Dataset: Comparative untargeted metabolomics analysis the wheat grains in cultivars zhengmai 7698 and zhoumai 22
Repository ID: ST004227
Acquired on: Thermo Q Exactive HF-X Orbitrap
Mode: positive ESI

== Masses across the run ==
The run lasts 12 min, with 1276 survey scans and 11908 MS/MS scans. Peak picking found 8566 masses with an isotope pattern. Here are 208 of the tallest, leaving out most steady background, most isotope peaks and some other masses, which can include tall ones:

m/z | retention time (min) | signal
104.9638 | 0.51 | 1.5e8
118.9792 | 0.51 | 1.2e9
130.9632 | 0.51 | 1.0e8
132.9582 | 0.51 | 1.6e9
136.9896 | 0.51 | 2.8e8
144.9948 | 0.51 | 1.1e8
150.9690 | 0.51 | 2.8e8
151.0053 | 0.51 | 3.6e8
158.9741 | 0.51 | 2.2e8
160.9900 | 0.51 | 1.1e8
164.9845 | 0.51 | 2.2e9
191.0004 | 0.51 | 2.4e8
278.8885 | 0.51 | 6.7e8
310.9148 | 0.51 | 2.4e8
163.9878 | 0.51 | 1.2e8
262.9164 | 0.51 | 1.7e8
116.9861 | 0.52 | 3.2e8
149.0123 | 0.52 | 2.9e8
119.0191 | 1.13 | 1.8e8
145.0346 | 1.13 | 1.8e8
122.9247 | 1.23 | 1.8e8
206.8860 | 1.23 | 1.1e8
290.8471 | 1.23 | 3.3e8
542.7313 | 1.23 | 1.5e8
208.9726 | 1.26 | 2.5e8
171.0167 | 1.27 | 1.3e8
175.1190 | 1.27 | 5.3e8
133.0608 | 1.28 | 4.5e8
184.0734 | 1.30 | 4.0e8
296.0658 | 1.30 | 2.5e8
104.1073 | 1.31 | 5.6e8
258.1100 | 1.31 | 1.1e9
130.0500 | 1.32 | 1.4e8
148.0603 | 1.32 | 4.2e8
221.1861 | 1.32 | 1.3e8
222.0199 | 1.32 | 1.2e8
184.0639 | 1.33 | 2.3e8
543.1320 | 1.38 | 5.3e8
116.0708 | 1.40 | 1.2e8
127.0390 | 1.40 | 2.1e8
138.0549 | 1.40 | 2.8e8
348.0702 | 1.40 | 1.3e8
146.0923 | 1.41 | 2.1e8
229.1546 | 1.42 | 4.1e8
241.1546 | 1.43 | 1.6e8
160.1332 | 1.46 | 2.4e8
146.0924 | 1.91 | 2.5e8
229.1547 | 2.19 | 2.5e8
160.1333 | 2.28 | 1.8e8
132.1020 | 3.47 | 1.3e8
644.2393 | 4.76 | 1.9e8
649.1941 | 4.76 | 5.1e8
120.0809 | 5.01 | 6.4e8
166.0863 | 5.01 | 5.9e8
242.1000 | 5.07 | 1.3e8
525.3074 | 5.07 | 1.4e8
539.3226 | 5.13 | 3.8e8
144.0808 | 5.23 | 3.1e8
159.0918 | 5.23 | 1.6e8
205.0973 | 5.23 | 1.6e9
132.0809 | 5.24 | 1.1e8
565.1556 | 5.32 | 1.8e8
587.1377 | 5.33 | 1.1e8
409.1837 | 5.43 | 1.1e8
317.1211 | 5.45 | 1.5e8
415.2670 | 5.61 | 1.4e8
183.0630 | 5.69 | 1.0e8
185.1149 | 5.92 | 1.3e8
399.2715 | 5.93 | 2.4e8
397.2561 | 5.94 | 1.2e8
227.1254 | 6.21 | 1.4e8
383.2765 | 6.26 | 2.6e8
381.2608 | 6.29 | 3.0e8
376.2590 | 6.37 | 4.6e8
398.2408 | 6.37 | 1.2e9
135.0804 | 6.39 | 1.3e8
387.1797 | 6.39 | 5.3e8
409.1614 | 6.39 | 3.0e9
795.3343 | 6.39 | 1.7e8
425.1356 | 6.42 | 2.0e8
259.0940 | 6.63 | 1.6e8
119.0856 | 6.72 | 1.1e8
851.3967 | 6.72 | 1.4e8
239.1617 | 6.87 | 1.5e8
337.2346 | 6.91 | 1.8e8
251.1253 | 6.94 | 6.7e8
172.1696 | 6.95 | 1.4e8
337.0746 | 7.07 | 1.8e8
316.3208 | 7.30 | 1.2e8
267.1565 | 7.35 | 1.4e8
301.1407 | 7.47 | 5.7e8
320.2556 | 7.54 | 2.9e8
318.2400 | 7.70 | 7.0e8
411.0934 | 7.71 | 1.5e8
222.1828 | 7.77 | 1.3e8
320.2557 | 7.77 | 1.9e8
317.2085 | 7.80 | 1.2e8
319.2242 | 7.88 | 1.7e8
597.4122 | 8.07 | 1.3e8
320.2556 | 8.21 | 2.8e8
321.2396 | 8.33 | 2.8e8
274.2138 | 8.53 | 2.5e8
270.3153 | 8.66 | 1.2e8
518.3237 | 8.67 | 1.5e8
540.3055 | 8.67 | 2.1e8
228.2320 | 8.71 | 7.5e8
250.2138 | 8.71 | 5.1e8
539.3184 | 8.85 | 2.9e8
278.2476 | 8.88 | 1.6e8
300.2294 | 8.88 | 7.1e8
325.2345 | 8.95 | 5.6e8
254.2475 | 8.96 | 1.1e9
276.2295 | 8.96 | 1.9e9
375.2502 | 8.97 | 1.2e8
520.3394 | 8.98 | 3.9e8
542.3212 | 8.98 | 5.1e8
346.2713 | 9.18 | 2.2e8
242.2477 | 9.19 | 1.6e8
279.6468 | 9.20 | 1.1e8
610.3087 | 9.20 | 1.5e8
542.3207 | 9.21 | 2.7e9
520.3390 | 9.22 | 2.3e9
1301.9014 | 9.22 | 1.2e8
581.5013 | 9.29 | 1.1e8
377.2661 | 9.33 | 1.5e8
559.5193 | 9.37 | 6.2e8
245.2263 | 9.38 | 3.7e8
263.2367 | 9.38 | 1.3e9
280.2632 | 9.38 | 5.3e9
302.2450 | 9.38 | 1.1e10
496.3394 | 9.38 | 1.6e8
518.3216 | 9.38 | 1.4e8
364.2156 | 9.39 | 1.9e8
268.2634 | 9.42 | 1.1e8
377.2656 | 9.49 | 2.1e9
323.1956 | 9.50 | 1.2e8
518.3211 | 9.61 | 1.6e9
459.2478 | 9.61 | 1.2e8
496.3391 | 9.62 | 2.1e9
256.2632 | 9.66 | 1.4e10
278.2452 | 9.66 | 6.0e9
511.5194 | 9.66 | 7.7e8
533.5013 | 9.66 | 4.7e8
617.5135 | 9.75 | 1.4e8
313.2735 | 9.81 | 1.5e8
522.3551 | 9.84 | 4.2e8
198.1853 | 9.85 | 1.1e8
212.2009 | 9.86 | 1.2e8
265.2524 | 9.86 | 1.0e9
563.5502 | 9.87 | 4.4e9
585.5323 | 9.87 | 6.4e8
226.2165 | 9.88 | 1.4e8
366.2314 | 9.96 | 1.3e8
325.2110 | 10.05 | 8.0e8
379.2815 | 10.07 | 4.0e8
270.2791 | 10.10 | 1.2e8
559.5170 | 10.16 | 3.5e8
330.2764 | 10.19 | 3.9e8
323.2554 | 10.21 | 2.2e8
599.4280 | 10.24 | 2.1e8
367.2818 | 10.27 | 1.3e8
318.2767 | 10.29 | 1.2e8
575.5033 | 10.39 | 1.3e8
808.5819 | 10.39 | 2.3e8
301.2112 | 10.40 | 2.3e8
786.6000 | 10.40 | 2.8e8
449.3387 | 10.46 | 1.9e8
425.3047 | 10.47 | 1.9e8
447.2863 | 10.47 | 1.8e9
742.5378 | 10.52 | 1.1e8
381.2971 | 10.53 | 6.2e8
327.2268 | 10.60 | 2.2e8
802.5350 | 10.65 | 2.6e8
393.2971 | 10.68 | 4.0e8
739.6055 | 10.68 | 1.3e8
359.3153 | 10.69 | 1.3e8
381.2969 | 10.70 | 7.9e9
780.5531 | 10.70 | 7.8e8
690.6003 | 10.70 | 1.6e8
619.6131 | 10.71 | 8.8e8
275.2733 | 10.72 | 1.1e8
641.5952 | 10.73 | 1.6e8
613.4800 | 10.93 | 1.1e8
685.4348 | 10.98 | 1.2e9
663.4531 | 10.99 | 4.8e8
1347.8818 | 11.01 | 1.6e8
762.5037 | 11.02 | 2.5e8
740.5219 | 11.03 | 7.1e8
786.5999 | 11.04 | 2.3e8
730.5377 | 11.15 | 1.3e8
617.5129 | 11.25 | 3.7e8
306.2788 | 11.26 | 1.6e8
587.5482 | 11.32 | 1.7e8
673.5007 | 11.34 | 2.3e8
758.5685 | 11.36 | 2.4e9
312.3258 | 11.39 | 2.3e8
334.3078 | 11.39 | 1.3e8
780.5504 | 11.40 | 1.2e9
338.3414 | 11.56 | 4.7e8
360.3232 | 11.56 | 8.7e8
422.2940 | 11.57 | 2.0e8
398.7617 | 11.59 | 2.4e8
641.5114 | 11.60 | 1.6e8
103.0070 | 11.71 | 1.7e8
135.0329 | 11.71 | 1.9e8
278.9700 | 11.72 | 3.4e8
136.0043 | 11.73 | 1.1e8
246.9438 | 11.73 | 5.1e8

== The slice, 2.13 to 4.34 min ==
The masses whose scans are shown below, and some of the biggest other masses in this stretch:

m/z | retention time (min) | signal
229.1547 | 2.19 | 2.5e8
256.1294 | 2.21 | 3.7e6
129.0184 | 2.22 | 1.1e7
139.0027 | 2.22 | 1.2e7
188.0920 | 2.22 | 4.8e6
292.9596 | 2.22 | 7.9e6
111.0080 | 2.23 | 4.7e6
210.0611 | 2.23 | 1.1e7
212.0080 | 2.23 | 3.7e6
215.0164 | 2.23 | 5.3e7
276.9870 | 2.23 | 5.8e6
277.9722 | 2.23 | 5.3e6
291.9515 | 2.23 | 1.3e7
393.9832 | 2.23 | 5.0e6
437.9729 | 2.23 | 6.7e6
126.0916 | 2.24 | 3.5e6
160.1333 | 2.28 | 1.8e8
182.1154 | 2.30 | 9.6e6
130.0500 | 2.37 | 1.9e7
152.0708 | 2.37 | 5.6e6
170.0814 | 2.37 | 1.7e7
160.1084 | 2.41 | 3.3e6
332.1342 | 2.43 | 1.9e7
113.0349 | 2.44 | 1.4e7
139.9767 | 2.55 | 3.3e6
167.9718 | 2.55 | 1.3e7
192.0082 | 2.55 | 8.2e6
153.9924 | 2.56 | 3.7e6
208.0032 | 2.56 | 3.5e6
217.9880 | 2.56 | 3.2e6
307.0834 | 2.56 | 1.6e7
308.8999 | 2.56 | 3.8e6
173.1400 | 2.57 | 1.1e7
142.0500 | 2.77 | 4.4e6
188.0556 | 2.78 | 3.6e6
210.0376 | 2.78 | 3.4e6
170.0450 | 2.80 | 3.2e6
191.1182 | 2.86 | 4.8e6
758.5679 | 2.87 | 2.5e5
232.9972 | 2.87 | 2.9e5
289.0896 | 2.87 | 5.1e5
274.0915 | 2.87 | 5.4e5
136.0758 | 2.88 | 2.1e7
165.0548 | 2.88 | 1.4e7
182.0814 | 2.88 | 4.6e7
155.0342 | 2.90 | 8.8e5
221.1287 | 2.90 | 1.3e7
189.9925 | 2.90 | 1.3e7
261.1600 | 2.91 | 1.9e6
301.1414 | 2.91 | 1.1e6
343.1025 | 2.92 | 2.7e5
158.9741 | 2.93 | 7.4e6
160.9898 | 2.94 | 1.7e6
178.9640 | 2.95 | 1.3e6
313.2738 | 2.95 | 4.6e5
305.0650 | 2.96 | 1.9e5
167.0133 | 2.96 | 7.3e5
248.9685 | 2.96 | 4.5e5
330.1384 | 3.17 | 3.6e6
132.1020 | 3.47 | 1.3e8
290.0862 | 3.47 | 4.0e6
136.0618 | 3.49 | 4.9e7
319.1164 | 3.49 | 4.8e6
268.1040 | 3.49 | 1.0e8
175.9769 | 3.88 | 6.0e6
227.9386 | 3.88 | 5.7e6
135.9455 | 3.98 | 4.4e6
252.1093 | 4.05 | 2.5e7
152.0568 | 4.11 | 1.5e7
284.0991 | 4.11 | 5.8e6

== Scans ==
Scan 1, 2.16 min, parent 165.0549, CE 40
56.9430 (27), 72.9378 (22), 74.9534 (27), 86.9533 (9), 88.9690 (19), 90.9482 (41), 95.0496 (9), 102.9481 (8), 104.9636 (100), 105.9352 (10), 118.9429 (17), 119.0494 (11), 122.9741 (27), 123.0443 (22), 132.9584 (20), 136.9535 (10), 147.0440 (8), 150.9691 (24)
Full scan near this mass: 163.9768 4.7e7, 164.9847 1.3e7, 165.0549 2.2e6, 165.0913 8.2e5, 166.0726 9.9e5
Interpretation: Likely inorganic or metal-containing ion. Estimated probability 0.80. The spectrum may be mixed.

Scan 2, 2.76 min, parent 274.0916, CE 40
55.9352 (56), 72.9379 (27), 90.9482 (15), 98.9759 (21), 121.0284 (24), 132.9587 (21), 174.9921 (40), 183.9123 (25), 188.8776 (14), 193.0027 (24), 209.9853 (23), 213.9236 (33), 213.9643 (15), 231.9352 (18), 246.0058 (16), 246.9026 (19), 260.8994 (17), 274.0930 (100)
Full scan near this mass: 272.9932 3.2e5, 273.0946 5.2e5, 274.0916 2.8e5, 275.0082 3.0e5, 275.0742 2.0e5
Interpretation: Ion formula probably C10H13N5NaO3+. Another ion of the same compound would help confirm this. Much of the strong signal is not assigned to this ion. The spectrum may be mixed.

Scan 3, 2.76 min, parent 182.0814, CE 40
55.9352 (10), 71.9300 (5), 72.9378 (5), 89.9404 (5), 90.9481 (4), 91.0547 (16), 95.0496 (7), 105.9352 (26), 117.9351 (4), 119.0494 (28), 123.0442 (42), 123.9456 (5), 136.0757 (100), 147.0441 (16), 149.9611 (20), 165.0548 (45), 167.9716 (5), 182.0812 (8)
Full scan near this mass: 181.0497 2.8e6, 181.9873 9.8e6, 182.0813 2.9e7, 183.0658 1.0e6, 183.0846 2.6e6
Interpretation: [M+H]+ of C9H11NO3, probably Tyrosine, NC(Cc1ccc(O)cc1)C(=O)O. Estimated probability 0.72. Likely class: Carboxylic acids and derivatives.
Peaks: 91.0547: C7H7+ benzyl/tropylium; 95.0496: C6H7O+; 119.0494: C8H7O+; 123.0442: C7H7O2+; 136.0757: C8H10NO+ tyrosine immonium; 147.0441: C9H7O2+; 165.0548: C9H9O3+; 182.0812: precursor
Chance of each structure for C9H11NO3 [M+H]+: Tyrosine, NC(Cc1ccc(O)cc1)C(=O)O (72%); none of these (28%)

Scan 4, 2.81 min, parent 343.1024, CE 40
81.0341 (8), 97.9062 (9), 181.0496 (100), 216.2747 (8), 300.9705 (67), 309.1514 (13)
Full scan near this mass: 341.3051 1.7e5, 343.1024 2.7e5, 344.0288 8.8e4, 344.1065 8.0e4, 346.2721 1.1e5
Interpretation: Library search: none. No confident formula. Mass differences fit C6H10O5 to 181.0496. Small ions: 81.0341 C5H5O+.

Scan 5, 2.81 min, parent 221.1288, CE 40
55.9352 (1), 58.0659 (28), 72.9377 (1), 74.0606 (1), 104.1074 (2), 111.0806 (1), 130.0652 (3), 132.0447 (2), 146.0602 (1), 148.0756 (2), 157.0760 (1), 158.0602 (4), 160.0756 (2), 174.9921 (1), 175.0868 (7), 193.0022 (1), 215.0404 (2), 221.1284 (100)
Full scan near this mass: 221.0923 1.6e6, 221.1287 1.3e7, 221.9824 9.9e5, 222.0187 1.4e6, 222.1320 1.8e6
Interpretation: Likely formula C12H16N2O2 ([M+H]+, ion C12H17N2O2+). Estimated probability 0.78.
Peaks: 58.0659: C3H8N+; 74.0606: C3H8NO+; 130.0652: C9H8N+; 132.0447: C8H6NO+; 148.0756: C9H10NO+; 158.0602: C10H8NO+; 160.0756: C10H10NO+; 175.0868: C10H11N2O+; 221.1284: precursor
Chance of each structure for C12H16N2O2 [M+H]+: O=c1cccc2n1CC1CC2CN(CO)C1 (46%); C[N+]1([O-])CC2CC(C1)c1cccc(=O)n1C2 (3%); none of these (51%)

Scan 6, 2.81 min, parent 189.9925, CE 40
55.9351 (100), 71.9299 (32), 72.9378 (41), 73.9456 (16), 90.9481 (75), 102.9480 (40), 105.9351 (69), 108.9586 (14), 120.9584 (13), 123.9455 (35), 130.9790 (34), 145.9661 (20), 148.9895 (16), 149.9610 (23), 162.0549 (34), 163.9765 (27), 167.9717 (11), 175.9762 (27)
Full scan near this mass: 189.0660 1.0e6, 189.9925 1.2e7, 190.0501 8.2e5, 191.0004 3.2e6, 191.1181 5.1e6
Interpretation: Likely inorganic or metal-containing ion. Estimated probability 0.80.

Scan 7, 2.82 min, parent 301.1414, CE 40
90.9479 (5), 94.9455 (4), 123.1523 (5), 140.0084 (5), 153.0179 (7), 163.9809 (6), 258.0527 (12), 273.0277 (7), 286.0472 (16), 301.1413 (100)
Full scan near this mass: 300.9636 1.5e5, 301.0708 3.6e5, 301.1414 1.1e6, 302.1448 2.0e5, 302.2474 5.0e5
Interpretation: Composition C16H22NaO4+; not identified further. Another ion of the same compound would help confirm this.

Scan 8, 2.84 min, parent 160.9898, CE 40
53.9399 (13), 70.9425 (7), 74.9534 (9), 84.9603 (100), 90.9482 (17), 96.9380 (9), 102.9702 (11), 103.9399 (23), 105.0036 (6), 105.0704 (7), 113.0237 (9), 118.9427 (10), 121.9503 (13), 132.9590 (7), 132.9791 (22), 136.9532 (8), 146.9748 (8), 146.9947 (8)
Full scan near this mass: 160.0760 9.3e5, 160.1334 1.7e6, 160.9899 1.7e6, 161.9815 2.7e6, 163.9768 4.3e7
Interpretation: Likely inorganic or metal-containing ion. Estimated probability 0.80. The spectrum may be mixed.

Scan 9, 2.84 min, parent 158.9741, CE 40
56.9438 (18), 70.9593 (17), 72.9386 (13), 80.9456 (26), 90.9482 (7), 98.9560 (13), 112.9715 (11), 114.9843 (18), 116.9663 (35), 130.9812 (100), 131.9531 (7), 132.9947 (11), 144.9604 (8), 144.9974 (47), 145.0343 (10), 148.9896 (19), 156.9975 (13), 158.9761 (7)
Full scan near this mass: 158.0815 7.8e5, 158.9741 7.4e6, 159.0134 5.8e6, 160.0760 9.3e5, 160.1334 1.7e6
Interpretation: Likely inorganic or metal-containing ion. Estimated probability 0.80. The spectrum may be mixed.

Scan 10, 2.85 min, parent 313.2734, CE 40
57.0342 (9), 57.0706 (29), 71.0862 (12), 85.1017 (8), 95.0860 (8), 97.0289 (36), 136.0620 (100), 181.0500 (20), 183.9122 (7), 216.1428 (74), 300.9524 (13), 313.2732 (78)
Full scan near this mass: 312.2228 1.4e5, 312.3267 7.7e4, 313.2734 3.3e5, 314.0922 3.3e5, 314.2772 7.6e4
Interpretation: Ion formula probably C19H37O3+. The call may need more than this one scan. Much of the strong signal is not assigned to this ion.

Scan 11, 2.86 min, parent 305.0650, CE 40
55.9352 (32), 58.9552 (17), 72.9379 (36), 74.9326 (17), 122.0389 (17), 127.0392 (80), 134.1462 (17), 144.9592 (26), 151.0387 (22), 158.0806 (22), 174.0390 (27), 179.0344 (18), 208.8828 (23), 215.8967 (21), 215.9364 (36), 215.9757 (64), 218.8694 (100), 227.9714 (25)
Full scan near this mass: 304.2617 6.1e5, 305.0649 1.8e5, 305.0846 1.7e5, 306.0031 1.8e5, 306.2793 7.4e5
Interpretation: Likely inorganic or metal-containing ion. Estimated probability 0.65. The spectrum may be mixed.

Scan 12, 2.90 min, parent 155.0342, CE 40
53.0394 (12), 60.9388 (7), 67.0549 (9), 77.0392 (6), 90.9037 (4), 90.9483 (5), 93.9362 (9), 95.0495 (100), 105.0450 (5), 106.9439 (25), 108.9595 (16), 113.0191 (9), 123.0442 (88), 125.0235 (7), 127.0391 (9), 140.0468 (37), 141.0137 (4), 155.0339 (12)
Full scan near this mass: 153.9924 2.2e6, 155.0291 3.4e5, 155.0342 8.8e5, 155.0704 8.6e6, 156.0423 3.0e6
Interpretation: Likely formula C7H6O4 ([M+H]+, ion C7H7O4+). The spectrum may be mixed.

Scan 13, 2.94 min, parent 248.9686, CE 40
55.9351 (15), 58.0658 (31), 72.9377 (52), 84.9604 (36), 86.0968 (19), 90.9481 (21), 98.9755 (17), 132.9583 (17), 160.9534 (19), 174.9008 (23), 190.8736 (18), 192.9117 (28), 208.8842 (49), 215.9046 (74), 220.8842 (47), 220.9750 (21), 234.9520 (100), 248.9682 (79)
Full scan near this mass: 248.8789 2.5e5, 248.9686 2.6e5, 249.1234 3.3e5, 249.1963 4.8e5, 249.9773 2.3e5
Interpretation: Likely inorganic or metal-containing ion. Estimated probability 0.80. The spectrum may be mixed.

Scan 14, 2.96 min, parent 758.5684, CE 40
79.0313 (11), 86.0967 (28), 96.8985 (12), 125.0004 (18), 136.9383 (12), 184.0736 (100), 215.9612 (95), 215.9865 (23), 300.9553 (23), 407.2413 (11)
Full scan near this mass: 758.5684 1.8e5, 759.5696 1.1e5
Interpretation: Fragments are those of a phosphatidylcholine. Mass fits PC 34:2, C42H80NO8P, as [M+H]+.
Peaks: 86.0967: C5H12N+; 125.0004: C2H6O4P+; 184.0736: C5H15NO4P+

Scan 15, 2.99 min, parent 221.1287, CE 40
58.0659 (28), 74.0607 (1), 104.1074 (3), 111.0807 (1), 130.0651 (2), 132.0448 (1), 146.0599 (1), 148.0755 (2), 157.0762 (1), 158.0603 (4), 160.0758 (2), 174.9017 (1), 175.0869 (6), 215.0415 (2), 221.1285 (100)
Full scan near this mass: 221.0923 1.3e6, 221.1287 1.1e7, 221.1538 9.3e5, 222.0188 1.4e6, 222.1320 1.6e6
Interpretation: Likely formula C12H16N2O2 ([M+H]+, ion C12H17N2O2+). Estimated probability 0.79.
Peaks: 58.0659: C3H8N+; 74.0607: C3H8NO+; 130.0651: C9H8N+; 132.0448: C8H6NO+; 148.0755: C9H10NO+; 158.0603: C10H8NO+; 160.0758: C10H10NO+; 175.0869: C10H11N2O+; 221.1285: precursor
Chance of each structure for C12H16N2O2 [M+H]+: O=c1cccc2n1CC1CC2CN(CO)C1 (46%); C[N+]1([O-])CC2CC(C1)c1cccc(=O)n1C2 (3%); none of these (51%)

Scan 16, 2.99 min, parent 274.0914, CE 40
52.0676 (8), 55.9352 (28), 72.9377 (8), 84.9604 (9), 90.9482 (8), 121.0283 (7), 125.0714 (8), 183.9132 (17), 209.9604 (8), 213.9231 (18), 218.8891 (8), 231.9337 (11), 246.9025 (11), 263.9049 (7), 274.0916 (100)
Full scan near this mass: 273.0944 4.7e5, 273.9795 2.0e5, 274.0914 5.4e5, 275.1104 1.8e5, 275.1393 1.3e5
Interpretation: Composition C10H13N5NaO3+; not identified further. Another ion of the same compound would help confirm this.

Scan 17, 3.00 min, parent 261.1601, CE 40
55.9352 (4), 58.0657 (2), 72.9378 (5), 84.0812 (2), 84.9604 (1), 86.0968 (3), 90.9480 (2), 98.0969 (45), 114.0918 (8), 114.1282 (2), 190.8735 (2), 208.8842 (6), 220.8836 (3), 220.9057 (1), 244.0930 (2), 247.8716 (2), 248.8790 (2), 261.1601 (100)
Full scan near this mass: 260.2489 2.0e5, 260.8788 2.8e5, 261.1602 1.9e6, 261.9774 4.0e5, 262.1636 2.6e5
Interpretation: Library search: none. Ranked ion formulas (unconfirmed): C15H21N2O2+, score 0.40. Small ions: 114.0918 C6H12NO+, 98.0969 C6H12N+, 86.0968 C5H12N+.

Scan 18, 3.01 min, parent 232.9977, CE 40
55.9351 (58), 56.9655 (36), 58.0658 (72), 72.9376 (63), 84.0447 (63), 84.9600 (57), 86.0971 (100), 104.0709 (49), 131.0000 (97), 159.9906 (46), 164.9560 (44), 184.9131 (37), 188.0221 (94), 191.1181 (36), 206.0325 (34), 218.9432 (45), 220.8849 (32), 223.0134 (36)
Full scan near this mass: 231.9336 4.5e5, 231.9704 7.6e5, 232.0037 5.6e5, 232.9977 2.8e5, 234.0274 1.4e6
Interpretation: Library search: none. No confident formula. Mass differences fit C6H8O6 to 56.9655. Small ions: 84.0447 C4H6NO+. Possible markers: 84.0447 (glutamate or glutamine fragment). The spectrum may be mixed.

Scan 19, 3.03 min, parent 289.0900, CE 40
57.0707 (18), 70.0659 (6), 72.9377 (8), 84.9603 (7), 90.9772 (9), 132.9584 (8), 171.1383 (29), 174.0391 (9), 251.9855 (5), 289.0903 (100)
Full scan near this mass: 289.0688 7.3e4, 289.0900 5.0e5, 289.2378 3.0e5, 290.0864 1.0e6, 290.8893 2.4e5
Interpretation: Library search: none. No confident formula. Small ions: 70.0659 C4H8N+, 57.0707 C4H9+. Possible markers: 70.0659 (proline immonium).

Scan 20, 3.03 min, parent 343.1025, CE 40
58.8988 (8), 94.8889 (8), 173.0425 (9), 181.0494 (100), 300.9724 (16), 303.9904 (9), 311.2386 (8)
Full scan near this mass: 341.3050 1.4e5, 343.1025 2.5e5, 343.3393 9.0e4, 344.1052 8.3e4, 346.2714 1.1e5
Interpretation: Ion formula probably C15H19O9+. A better scan would help confirm this. Estimated probability 0.86.
Peaks: 181.0494: C9H9O4+

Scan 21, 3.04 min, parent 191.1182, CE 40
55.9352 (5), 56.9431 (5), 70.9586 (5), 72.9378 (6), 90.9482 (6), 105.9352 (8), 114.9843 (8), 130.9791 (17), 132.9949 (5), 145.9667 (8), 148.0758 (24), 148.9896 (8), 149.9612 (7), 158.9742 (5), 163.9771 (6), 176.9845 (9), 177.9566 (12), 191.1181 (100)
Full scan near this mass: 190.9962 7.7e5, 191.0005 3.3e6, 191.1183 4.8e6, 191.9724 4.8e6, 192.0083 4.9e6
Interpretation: Likely inorganic or metal-containing ion. Estimated probability 0.80. The spectrum may be mixed.

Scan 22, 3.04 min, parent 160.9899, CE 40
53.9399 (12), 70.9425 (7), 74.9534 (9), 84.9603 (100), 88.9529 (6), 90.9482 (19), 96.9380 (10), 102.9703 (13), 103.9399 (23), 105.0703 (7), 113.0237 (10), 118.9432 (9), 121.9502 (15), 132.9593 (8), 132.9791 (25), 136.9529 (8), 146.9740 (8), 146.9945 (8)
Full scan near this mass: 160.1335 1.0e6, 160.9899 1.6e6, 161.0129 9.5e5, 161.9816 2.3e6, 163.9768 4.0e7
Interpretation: Likely inorganic or metal-containing ion. Estimated probability 0.80. The spectrum may be mixed.

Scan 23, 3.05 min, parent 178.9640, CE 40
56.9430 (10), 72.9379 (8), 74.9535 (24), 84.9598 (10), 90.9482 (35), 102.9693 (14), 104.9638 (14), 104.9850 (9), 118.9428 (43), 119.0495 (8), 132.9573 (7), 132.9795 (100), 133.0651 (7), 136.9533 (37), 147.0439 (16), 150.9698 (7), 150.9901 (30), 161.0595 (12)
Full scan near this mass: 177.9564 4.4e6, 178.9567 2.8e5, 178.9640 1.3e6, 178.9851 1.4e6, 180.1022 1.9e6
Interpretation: Likely inorganic or metal-containing ion. Estimated probability 0.80. The spectrum may be mixed.

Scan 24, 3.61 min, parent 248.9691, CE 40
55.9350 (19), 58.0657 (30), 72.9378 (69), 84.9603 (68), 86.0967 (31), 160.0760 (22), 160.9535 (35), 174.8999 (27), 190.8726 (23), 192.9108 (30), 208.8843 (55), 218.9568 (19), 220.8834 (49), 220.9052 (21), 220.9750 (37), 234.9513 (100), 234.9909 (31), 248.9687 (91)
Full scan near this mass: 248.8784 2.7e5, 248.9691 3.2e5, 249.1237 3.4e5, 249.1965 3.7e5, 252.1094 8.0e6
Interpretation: Likely inorganic or metal-containing ion. Estimated probability 0.80. The spectrum may be mixed.

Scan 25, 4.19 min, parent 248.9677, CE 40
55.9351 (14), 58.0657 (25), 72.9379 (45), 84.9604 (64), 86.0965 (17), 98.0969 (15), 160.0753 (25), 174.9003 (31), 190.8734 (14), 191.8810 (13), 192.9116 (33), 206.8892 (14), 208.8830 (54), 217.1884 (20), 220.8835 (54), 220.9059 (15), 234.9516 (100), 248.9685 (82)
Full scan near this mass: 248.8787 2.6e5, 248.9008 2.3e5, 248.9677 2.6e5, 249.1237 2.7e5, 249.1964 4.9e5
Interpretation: Likely inorganic or metal-containing ion. Estimated probability 0.80. The spectrum may be mixed.

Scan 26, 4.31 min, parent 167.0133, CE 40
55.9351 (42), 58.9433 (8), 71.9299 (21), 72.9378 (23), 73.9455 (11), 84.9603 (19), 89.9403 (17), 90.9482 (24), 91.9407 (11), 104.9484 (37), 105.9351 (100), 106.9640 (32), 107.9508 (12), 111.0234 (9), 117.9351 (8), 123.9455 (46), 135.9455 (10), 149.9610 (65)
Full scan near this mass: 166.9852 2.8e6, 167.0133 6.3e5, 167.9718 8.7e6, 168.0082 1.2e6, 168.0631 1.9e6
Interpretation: Likely inorganic or metal-containing ion. Estimated probability 0.80. The spectrum may be mixed.

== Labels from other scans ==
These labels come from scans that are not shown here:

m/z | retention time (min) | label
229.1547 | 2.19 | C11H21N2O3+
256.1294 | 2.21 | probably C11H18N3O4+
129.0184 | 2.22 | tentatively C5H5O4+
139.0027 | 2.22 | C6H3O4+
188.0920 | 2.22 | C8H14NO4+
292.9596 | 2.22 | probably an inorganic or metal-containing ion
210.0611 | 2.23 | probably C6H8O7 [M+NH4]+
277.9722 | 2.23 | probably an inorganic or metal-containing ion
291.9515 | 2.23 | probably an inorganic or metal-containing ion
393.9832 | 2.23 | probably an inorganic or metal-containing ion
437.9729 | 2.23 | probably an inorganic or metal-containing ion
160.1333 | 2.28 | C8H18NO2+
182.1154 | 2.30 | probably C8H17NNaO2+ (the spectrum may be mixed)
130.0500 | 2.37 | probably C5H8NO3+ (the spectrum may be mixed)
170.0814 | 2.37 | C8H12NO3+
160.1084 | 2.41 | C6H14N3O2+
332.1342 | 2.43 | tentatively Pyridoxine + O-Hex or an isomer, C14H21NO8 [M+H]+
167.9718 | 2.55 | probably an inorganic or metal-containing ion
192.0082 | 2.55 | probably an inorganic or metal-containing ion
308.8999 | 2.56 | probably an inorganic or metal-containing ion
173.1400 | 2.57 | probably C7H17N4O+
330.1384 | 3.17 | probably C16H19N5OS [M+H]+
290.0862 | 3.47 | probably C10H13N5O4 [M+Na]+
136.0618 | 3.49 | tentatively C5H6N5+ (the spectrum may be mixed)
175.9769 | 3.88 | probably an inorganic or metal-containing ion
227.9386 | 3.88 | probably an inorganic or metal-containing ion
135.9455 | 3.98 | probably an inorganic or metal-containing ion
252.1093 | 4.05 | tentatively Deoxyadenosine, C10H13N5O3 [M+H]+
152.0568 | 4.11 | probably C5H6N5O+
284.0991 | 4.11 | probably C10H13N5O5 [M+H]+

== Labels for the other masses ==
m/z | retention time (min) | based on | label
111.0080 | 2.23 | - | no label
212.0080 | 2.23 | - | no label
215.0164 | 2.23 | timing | probably [M+Na]+ of the molecule that gives 210.0611 (C6H8O7)
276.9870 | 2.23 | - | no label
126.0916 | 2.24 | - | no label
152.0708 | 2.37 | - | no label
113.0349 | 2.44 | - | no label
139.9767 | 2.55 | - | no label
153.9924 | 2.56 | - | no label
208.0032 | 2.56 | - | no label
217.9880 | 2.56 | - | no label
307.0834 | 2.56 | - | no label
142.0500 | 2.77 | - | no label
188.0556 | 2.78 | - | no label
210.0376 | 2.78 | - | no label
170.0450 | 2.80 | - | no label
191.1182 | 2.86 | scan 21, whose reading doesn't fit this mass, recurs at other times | no label (perhaps background, or a peak's tail)
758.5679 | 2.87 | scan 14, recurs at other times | PC 34:2, C42H80NO8P [M+H]+ (perhaps background, or a peak's tail)
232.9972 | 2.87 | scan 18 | no label
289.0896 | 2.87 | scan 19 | no label
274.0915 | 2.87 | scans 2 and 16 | tentatively C10H13N5NaO3+ (the spectrum may be mixed)
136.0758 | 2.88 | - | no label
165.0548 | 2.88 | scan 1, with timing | probably [M+H-NH3]+ of the molecule that gives 182.0814 (likely Tyrosine)
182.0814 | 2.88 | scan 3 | likely Tyrosine, C9H11NO3 [M+H]+
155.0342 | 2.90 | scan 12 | probably C7H6O4 [M+H]+ (the spectrum may be mixed)
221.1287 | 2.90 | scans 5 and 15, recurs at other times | probably C12H16N2O2 [M+H]+ (perhaps background, or a peak's tail)
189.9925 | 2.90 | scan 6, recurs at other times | probably an inorganic or metal-containing ion (perhaps background, or a peak's tail)
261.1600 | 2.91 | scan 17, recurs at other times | no label (perhaps background, or a peak's tail)
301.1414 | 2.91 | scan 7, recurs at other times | probably C16H22NaO4+ (perhaps background, or a peak's tail)
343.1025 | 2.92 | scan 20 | tentatively C15H19O9+
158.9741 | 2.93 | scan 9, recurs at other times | probably an inorganic or metal-containing ion (perhaps background, or a peak's tail)
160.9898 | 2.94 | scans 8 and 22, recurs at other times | probably an inorganic or metal-containing ion (perhaps background, or a peak's tail)
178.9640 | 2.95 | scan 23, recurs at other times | probably an inorganic or metal-containing ion (perhaps background, or a peak's tail)
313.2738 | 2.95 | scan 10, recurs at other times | tentatively C19H37O3+ (the spectrum may be mixed) (perhaps background, or a peak's tail)
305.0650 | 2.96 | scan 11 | probably an inorganic or metal-containing ion
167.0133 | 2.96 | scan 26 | probably an inorganic or metal-containing ion
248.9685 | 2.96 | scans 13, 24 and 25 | probably an inorganic or metal-containing ion
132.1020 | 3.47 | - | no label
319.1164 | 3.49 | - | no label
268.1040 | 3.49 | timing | probably [M+H]+ of the molecule that gives 290.0862 (C10H13N5O4)

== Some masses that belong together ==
- At 2.23 min, 2 masses probably come from one molecule, C6H8O7: 210.0611 [M+NH4]+ and 215.0164 [M+Na]+.
- At 2.88 min, 2 masses probably come from one molecule, likely Tyrosine (C9H11NO3): 182.0814 [M+H]+ and 165.0548 [M+H-NH3]+.
- At 3.47 min, 2 masses probably come from one molecule, C10H13N5O4: 290.0862 [M+Na]+ and 268.1040 [M+H]+.